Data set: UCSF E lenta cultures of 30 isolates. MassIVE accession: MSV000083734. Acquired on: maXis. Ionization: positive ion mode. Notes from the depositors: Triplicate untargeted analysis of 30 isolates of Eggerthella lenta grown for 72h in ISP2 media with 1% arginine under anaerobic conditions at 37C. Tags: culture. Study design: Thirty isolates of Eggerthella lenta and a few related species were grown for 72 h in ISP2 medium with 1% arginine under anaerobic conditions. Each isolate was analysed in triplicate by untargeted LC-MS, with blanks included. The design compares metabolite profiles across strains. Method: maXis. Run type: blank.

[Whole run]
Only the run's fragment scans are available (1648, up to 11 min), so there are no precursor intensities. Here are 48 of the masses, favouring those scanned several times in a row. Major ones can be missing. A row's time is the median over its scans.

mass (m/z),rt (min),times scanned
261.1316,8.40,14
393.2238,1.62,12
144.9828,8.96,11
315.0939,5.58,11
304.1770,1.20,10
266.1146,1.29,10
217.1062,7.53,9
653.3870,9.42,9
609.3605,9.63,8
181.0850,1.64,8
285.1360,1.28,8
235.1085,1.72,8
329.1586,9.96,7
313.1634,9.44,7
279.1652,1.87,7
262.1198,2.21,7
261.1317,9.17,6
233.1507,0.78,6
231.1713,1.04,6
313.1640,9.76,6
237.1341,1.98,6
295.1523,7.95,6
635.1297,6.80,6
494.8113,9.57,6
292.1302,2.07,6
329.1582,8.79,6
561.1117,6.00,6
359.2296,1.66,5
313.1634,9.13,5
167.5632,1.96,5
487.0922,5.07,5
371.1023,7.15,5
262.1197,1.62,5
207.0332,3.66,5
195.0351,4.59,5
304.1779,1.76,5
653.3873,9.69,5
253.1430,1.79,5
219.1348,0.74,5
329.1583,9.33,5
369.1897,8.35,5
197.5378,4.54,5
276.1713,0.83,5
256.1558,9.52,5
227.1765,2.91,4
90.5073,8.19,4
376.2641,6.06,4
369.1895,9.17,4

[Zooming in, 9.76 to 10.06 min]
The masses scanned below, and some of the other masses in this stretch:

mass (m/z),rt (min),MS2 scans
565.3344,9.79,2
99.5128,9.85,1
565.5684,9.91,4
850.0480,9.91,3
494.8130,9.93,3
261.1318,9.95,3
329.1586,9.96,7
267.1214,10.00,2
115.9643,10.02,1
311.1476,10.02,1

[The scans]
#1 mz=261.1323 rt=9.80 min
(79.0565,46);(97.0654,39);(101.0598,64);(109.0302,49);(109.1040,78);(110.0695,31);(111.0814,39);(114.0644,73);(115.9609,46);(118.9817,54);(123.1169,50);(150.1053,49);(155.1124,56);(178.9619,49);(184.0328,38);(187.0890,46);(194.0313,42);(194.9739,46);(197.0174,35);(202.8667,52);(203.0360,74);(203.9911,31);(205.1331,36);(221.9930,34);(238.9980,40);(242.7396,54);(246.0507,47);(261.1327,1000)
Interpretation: Low-mass fragments fit 123.1169 C9H15+, 111.0814 C7H11O+, 97.0654 C6H9O+. Formula: undetermined. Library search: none.

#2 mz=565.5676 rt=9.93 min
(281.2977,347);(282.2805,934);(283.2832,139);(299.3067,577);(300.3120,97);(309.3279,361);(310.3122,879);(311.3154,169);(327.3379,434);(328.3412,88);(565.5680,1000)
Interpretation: [M+H]+ of C36H72N2O2; probably N-[2-(hexadecanoylamino)ethyl]octadecanamide, CCCCCCCCCCCCCCCCCC(=O)NCCNC(=O)CCCCCCCCCCCCCCC or a near isomer. Confidence 0.72.
Assigned peaks: 282.2805 C18H36NO+; 299.3067 C18H39N2O+; 309.3279 C20H41N2+; 310.3122 C20H40NO+; 327.3379 C20H43N2O+; 565.5680 C36H73N2O2+ precursor

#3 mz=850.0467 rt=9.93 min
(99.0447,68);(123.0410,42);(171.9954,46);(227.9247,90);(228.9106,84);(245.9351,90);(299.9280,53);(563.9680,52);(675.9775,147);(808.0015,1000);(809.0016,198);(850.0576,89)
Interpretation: Mass differences fit C3H6 to 808.0015. Low-mass fragments fit 99.0447 C5H7O2+. Formula: undetermined. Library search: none.

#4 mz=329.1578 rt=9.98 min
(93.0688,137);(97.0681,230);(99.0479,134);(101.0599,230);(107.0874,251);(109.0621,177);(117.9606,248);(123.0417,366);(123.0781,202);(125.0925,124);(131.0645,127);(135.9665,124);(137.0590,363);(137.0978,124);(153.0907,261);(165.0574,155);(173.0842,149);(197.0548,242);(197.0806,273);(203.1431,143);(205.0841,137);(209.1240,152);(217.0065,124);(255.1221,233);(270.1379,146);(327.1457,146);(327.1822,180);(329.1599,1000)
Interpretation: Best ion formula, uncertain: C14H26NaO7+. Another ion of the same compound would help confirm this. Much of the strong signal is not assigned to this ion.

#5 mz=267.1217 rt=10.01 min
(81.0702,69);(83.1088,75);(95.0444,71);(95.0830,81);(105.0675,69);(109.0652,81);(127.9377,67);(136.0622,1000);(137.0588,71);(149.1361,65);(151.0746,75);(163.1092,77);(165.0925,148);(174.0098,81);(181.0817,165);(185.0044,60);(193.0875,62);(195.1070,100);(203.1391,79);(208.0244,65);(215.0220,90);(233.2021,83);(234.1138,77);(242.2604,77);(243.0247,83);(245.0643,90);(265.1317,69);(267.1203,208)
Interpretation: Ion C10H15N6O3+, likely [M+H]+ of C10H14N6O3; structure open. This scan alone may not settle the call. Confidence 0.72.
Assigned peaks: 81.0702 C6H9+ (C4H6N6O3 lost); 136.0622 C5H6N5+ (C5H9NO3 lost); 267.1203 C10H15N6O3+ precursor

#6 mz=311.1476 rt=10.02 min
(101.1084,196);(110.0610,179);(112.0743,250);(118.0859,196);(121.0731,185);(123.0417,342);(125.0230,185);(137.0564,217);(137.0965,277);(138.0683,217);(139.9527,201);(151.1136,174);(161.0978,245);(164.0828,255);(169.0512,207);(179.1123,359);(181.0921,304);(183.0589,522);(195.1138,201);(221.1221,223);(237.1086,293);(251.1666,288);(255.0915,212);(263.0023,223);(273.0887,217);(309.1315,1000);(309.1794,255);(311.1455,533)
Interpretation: Best ion formula, uncertain: C14H24NaO6+. This spectrum alone may not be enough to confirm it. Much of the strong signal is not assigned to this ion.

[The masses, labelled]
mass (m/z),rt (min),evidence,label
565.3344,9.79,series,"probably a PEG-type polymer or detergent, one of a series with steps of C2H4O"
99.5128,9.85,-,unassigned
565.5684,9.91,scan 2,"likely N-[2-(hexadecanoylamino)ethyl]octadecanamide or an isomer, C36H72N2O2 [M+H]+, usually a lab contaminant"
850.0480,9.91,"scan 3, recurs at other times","unassigned (perhaps background, or a peak's tail)"
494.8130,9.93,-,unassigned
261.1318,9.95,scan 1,unassigned
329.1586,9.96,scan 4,tentatively C14H26NaO7+ (the spectrum may be mixed)
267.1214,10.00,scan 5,probably C10H14N6O3 [M+H]+
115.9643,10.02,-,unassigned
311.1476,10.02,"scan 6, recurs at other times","tentatively C14H24NaO6+ (the spectrum may be mixed) (perhaps background, or a peak's tail)"